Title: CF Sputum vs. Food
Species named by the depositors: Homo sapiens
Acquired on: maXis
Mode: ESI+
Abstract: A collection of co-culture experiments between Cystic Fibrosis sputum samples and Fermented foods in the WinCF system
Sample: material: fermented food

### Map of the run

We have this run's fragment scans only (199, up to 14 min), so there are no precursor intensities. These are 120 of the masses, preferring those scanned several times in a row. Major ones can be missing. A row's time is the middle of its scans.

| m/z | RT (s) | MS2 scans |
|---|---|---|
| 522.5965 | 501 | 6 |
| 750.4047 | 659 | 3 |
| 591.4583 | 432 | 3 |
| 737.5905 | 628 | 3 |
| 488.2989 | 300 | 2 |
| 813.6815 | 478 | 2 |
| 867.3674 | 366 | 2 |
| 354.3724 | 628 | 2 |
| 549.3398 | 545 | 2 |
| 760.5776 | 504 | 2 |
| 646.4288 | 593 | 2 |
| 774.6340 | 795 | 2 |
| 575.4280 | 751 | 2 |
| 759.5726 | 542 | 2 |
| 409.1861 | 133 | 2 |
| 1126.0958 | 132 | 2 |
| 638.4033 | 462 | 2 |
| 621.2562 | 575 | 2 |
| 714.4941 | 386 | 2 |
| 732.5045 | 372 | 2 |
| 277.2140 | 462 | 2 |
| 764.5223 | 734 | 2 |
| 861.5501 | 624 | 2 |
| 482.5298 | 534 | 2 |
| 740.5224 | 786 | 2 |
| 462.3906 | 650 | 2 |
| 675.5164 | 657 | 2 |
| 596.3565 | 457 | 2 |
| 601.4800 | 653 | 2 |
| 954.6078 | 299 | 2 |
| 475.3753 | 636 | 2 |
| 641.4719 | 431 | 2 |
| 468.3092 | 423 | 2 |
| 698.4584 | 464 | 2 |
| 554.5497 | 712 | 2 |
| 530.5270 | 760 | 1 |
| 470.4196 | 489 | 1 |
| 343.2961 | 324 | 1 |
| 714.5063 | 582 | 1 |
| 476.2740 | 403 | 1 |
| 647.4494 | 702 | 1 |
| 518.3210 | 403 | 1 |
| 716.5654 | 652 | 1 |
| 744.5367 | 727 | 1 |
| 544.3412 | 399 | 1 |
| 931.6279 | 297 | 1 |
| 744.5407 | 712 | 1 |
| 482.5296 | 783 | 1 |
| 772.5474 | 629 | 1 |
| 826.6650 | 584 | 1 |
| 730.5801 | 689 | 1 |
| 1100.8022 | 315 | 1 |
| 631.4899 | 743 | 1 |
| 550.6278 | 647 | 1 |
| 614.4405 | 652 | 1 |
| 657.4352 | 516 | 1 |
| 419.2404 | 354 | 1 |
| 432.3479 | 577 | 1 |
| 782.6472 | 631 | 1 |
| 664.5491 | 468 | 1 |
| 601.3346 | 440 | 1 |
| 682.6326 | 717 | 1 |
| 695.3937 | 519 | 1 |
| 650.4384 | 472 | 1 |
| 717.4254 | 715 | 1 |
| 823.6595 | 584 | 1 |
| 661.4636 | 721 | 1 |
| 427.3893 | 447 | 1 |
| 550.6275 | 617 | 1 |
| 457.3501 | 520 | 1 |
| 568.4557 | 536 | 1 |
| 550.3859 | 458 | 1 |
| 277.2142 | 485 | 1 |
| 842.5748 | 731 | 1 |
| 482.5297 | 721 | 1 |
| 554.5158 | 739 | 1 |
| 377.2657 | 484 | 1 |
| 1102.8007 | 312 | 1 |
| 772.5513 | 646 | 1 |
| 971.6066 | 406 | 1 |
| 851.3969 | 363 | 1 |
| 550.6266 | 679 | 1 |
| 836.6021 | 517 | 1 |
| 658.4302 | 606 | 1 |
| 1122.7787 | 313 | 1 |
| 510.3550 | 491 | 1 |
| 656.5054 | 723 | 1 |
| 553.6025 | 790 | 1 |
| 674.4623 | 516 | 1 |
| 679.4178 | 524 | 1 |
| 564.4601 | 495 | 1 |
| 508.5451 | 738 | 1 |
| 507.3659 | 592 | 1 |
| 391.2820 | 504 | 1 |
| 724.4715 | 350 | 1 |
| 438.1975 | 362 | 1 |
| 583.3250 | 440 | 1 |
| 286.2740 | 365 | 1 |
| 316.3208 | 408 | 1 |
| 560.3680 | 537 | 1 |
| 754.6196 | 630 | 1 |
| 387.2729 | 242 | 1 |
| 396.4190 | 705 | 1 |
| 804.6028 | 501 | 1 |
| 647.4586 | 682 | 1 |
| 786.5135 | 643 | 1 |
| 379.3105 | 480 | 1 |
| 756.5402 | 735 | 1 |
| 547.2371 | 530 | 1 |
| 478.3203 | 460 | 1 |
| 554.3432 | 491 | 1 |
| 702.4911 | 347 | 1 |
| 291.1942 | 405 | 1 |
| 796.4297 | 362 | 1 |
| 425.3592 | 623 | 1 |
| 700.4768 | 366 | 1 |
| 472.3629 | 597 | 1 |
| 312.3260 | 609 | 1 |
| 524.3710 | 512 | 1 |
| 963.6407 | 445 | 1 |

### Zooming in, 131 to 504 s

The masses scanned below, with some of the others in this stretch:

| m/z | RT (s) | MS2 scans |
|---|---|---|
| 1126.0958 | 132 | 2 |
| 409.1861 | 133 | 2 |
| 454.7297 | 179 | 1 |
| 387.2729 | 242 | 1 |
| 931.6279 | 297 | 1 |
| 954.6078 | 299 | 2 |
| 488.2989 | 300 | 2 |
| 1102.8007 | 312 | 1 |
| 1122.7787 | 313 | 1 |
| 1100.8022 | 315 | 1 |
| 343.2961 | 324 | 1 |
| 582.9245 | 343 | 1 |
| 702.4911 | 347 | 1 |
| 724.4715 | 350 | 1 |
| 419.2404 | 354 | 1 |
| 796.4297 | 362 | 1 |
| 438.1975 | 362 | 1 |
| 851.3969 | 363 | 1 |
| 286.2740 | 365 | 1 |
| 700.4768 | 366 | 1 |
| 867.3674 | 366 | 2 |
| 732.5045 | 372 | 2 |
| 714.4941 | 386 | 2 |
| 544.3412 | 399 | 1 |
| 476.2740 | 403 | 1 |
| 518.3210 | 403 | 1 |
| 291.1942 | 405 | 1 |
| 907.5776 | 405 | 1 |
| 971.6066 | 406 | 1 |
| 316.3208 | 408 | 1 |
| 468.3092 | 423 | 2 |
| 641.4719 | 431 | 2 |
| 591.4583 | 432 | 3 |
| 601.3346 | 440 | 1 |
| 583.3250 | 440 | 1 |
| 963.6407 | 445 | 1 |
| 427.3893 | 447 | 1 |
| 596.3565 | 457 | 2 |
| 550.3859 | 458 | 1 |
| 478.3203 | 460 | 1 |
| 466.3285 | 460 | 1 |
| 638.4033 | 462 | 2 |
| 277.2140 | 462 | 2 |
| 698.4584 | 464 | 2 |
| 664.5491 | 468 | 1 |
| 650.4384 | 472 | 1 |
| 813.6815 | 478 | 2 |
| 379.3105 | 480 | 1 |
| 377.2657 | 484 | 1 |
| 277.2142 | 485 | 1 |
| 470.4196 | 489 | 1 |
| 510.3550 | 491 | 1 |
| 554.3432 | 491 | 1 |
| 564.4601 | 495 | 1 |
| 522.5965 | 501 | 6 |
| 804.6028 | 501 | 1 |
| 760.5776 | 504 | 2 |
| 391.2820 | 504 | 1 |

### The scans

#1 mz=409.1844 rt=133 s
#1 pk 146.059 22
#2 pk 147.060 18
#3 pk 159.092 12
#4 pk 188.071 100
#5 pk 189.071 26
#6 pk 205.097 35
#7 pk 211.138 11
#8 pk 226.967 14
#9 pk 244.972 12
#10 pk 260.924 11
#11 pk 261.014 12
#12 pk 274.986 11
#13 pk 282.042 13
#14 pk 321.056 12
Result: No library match. Formula: undetermined. Low-mass fragments fit 159.092 C10H11N2+.

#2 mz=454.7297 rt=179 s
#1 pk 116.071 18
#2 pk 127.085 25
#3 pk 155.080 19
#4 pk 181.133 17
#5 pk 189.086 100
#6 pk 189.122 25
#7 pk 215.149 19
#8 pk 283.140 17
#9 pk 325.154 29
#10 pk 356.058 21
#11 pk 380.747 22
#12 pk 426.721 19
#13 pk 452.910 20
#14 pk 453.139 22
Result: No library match. Formula: undetermined. Low-mass fragments fit 116.071 C5H10NO2+.

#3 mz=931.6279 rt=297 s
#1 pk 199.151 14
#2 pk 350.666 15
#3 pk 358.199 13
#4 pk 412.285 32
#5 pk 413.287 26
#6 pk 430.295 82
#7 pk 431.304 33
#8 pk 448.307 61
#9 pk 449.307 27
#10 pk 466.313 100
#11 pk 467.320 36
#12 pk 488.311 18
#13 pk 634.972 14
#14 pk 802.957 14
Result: The ion is C52H87N2O12+. Estimated probability 1.00. Likely class: Steroids and steroid derivatives.
Assigned peaks:
- 358.199 C18H30O7+•
- 412.285 C26H38NO3+
- 413.287 C18H41N2O8+
- 430.295 C26H40NO4+
- 431.304 C26H41NO4+•
- 448.307 C26H42NO5+
- 449.307 C30H41O3+
- 466.313 C33H40NO+

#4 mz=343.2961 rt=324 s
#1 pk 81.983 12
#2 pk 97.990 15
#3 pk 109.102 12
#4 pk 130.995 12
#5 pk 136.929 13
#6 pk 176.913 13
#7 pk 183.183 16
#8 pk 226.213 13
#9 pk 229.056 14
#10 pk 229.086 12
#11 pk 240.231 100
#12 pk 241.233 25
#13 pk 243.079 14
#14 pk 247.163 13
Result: Tentative composition C19H39N2O3+. Some main peaks are unassigned, so the spectrum may be mixed.

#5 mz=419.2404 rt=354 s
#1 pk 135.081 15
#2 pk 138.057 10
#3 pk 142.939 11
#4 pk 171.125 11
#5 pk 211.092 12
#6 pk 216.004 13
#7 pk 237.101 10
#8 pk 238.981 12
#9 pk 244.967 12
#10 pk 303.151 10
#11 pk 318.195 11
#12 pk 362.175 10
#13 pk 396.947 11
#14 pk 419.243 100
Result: Tentative composition C22H36NaO6+.

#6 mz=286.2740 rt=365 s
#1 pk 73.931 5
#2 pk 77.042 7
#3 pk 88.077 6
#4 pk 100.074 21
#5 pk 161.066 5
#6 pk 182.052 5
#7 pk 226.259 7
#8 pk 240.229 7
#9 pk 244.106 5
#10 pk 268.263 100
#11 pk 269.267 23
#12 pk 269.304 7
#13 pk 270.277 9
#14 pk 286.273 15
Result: Likely formula C17H35NO2 ([M+H]+, ion C17H36NO2+). Estimated probability 0.79.
Assigned peaks:
- 88.077 C4H10NO+
- 268.263 C17H34NO+ (loss of H2O)
- 286.273 C17H36NO2+ (precursor)

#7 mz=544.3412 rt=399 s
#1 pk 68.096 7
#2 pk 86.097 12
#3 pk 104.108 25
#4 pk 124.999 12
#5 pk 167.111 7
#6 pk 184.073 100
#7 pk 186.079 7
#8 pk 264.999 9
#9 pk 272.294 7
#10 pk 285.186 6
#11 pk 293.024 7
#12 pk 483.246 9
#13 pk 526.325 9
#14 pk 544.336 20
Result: Lipid: LPC 20:4 (C28H50NO7P, [M+H]+). The chain is known only by its carbons and double bonds.
Assigned peaks:
- 86.097 C5H12N+
- 104.108 C5H14NO+
- 124.999 C2H6O4P+
- 184.073 C5H15NO4P+
- 272.294 C17H38NO+
- 285.186 C19H25O2+
- 544.336 C28H51NO7P+ (precursor)

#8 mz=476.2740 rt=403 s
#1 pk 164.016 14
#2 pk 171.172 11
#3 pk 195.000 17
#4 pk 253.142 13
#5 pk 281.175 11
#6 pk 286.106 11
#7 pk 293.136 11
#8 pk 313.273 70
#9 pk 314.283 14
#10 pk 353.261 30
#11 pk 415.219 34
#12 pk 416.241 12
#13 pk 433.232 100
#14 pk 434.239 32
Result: Likely the lipid LPE 16:0 (C21H44NO7P, [M+Na]+).

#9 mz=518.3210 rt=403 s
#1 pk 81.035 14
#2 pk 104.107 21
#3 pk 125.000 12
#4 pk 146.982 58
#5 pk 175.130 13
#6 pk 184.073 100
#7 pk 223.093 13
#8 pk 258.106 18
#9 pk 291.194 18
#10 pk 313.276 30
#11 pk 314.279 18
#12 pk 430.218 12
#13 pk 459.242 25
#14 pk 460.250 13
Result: Tentative composition C24H50NNaO7P+. Estimated probability 0.82.
Assigned peaks:
- 104.107 C5H14NO+
- 146.982 C2H5NaO4P+
- 313.276 C22H35N+•

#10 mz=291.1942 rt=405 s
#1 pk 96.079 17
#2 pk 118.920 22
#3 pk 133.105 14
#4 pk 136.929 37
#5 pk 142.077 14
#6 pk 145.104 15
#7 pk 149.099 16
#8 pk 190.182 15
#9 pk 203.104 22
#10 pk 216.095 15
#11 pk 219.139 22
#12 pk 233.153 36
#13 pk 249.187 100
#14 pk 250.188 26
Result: The ion is C18H27O3+. This scan alone may not settle the call. Some main peaks are unassigned, so the spectrum may be mixed.

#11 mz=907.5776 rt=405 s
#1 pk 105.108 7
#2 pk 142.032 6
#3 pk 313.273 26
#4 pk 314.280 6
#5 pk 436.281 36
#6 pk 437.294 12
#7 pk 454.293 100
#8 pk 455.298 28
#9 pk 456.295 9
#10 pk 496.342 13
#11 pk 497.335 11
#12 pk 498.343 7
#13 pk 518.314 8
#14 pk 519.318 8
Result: Appears at about the same time as scan 8, and the two masses fit one molecule, C21H44NO7P, as [M+Na]+ there and [2M+H]+ here. The ion is then C42H89N2O14P2+.
Assigned peaks:
- 313.273 C19H37O3+
- 436.281 C21H43NO6P+
- 454.293 C21H45NO7P+
- 519.318 C26H47O10+

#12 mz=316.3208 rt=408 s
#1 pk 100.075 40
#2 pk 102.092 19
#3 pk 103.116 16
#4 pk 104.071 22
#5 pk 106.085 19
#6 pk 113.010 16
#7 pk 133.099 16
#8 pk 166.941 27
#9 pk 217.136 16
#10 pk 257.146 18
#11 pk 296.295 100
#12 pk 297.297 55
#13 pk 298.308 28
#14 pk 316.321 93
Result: The ion is C19H42NO2+. Some main peaks are unassigned, so the spectrum may be mixed.

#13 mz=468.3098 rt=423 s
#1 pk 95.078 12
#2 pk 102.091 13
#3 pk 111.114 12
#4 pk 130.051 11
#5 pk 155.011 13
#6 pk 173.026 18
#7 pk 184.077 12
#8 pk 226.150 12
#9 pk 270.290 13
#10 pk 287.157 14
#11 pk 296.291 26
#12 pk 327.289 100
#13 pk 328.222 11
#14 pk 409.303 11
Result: Tentative composition C22H47NO7P+.

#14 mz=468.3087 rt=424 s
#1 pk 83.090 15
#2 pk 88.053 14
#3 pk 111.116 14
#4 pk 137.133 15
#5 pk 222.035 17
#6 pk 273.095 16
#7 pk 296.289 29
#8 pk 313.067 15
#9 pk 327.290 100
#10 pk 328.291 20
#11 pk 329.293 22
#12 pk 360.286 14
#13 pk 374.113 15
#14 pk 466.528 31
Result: [M+H]+ of LPE 17:0, C22H46NO7P (rule-based lipid annotation). Branching and the place of the chain on the backbone are not determined.
Assigned peaks:
- 137.133 C10H17+
- 327.290 C20H39O3+

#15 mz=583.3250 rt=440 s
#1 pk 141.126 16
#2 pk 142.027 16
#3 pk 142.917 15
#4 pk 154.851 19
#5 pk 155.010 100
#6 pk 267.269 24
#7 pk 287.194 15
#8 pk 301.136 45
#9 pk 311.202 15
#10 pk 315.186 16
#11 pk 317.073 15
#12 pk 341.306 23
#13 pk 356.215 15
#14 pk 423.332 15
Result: Tentative composition C27H52O11P+. This ion alone may not settle the call.

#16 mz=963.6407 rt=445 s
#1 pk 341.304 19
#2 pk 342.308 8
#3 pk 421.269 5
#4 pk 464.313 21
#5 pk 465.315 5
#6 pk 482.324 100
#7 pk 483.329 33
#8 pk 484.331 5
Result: The ion is C46H97N2O14P2+. Estimated probability 0.95. Likely class: Glycerophospholipids.
Assigned peaks:
- 341.304 C21H41O3+
- 421.269 C23H37N2O5+
- 464.313 C23H47NO6P+
- 482.324 C23H49NO7P+

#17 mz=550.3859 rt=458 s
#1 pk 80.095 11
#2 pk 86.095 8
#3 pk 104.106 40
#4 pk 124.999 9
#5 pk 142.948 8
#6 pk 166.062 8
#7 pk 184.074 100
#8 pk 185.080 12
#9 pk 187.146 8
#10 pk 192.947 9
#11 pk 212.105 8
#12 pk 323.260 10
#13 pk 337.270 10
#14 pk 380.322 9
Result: Likely the lipid LPC 20:1 (C28H56NO7P, [M+H]+). Estimated probability 0.75.
Assigned peaks:
- 184.074 C5H15NO4P+
- 212.105 C7H19NO4P+
- 323.260 C20H35O3+

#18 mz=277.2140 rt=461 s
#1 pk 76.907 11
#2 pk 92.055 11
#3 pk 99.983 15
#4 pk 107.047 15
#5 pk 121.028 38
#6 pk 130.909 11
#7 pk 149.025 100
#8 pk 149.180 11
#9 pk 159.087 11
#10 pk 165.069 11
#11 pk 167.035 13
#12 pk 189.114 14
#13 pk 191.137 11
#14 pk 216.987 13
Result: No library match. Formula: undetermined.

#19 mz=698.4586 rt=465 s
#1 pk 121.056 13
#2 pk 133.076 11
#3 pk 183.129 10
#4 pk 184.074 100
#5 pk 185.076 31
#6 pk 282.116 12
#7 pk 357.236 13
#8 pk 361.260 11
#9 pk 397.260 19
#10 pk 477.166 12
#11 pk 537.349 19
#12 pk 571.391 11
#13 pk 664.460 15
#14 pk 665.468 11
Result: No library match. Formula: undetermined. Low-mass fragments fit 133.076 C8H9N2+.

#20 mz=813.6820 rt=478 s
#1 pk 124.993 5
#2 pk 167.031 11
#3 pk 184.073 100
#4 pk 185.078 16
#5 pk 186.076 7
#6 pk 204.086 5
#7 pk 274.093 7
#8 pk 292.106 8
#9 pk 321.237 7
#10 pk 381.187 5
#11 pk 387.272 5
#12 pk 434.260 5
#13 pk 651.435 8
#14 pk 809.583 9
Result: [M+H]+ of SM 42:2;O2, C47H93N2O6P (rule-based lipid annotation).
Assigned peaks:
- 184.073 C5H15NO4P+

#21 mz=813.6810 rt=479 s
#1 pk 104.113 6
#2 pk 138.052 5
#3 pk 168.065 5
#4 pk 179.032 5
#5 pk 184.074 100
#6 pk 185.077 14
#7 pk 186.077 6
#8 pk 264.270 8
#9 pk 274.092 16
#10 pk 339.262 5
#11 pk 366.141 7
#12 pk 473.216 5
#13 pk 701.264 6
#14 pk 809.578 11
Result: SM 42:2;O2, C47H93N2O6P, [M+H]+; sphingomyelin by its class-specific fragments.
Assigned peaks:
- 168.065 C8H10NO3+
- 184.074 C5H15NO4P+
- 264.270 C18H34N+

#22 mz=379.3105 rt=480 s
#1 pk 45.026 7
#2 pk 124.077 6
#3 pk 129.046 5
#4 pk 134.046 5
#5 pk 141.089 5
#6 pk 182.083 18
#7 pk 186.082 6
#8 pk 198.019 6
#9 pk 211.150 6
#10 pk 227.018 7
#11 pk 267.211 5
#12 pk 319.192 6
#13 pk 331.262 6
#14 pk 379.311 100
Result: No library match. Formula: undetermined.

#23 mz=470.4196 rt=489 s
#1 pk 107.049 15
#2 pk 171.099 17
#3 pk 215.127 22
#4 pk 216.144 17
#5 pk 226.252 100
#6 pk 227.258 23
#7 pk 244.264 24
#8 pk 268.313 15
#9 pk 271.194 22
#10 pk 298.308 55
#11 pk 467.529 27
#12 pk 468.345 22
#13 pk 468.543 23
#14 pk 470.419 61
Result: Tentative composition C28H56NO4+.

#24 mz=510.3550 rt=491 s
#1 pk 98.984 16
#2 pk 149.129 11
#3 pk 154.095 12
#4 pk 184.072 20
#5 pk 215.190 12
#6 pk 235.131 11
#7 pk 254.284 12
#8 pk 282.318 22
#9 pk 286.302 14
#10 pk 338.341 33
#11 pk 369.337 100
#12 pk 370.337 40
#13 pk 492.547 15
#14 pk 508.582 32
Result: The ion is C25H53NO7P+.

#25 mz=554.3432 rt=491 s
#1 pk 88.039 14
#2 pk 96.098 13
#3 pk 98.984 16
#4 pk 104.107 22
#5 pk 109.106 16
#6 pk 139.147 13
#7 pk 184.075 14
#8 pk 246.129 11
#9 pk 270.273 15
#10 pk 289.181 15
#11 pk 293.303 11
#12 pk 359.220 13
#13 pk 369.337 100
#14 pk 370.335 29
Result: A weak lead: LPS 20:0, C26H52NO9P, [M+H]+. This scan alone may not settle the call. Estimated probability 0.59.
Assigned peaks:
- 88.039 C3H6NO2+
- 98.984 H4O4P+
- 104.107 C5H14NO+
- 139.147 C10H19+
- 184.075 C12H10NO+
- 289.181 C18H25O3+
- 359.220 C15H36O7P+
- 369.337 C23H45O3+

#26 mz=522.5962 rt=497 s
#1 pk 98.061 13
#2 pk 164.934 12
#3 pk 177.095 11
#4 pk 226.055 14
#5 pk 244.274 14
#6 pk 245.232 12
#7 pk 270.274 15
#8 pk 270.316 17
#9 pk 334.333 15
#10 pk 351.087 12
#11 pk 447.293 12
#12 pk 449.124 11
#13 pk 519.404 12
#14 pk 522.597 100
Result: Tentative composition C36H76N+. Some main peaks are unassigned, so the spectrum may be mixed.

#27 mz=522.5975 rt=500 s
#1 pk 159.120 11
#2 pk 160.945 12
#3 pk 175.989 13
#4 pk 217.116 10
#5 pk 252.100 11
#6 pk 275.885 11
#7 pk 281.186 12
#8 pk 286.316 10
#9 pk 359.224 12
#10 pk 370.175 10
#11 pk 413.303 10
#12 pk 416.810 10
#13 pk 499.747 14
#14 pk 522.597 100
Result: Tentative composition C36H76N+. Some main peaks are unassigned, so the spectrum may be mixed.

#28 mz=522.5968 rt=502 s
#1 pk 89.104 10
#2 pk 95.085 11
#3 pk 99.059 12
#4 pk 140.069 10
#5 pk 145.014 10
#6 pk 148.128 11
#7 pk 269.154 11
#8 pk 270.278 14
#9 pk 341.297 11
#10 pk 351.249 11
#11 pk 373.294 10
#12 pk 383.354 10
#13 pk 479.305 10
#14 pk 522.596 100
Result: Tentative composition C36H76N+. Some main peaks are unassigned, so the spectrum may be mixed.

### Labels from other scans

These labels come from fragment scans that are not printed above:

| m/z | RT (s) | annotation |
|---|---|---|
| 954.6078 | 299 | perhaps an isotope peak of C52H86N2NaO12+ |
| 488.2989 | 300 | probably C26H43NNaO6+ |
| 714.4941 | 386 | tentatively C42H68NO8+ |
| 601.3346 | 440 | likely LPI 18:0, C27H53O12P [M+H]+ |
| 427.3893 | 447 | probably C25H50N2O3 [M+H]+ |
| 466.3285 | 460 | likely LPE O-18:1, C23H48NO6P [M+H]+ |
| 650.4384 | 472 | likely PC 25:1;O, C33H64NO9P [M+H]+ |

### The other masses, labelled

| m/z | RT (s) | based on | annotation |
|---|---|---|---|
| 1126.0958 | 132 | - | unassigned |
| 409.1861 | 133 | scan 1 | unassigned |
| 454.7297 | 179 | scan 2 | unassigned |
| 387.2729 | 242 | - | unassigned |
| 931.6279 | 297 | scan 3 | C52H87N2O12+ |
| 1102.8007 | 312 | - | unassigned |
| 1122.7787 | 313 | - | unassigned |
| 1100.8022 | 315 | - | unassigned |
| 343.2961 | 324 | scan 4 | tentatively C19H39N2O3+ (the spectrum may be mixed) |
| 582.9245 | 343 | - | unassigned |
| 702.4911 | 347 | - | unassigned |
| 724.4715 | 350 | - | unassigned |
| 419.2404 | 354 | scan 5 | tentatively C22H36NaO6+ |
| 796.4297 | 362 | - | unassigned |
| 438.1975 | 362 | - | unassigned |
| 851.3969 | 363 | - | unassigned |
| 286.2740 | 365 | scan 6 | probably C17H35NO2 [M+H]+ |
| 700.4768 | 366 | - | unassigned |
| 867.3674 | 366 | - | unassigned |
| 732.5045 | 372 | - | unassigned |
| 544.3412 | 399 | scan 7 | LPC 20:4, C28H50NO7P [M+H]+ |
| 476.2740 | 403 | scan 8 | likely LPE 16:0, C21H44NO7P [M+Na]+ |
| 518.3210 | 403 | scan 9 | tentatively C24H50NNaO7P+ |
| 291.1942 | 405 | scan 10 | probably C18H27O3+ (the spectrum may be mixed) |
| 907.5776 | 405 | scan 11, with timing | probably [2M+H]+ of the molecule that gives 476.2740 (likely LPE 16:0) |
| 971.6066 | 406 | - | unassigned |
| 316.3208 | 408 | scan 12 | probably C19H42NO2+ (the spectrum may be mixed) |
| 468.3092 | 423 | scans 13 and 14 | LPE 17:0, C22H46NO7P [M+H]+ |
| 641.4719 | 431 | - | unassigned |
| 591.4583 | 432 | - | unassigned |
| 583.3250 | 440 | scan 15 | tentatively C27H52O11P+ |
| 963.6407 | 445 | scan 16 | C46H97N2O14P2+ |
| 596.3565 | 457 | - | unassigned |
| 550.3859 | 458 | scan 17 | likely LPC 20:1, C28H56NO7P [M+H]+ |
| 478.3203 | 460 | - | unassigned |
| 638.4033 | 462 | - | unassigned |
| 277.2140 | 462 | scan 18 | unassigned |
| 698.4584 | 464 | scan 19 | unassigned |
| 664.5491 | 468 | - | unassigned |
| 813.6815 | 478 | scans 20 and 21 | SM 42:2;O2, C47H93N2O6P [M+H]+ |
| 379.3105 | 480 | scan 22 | unassigned |
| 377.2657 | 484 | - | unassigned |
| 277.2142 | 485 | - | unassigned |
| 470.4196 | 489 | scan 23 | tentatively C28H56NO4+ |
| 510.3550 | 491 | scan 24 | probably C25H53NO7P+ |
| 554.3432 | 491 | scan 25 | tentatively LPS 20:0, C26H52NO9P [M+H]+ |
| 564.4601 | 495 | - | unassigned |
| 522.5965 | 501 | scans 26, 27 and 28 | tentatively C36H76N+ (the spectrum may be mixed) |
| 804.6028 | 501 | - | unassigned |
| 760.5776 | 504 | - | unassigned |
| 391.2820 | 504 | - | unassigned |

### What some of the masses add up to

- At 403 s, 2 masses probably come from one molecule, likely LPE 16:0 (C21H44NO7P): 476.2740 [M+Na]+ and 907.5776 [2M+H]+.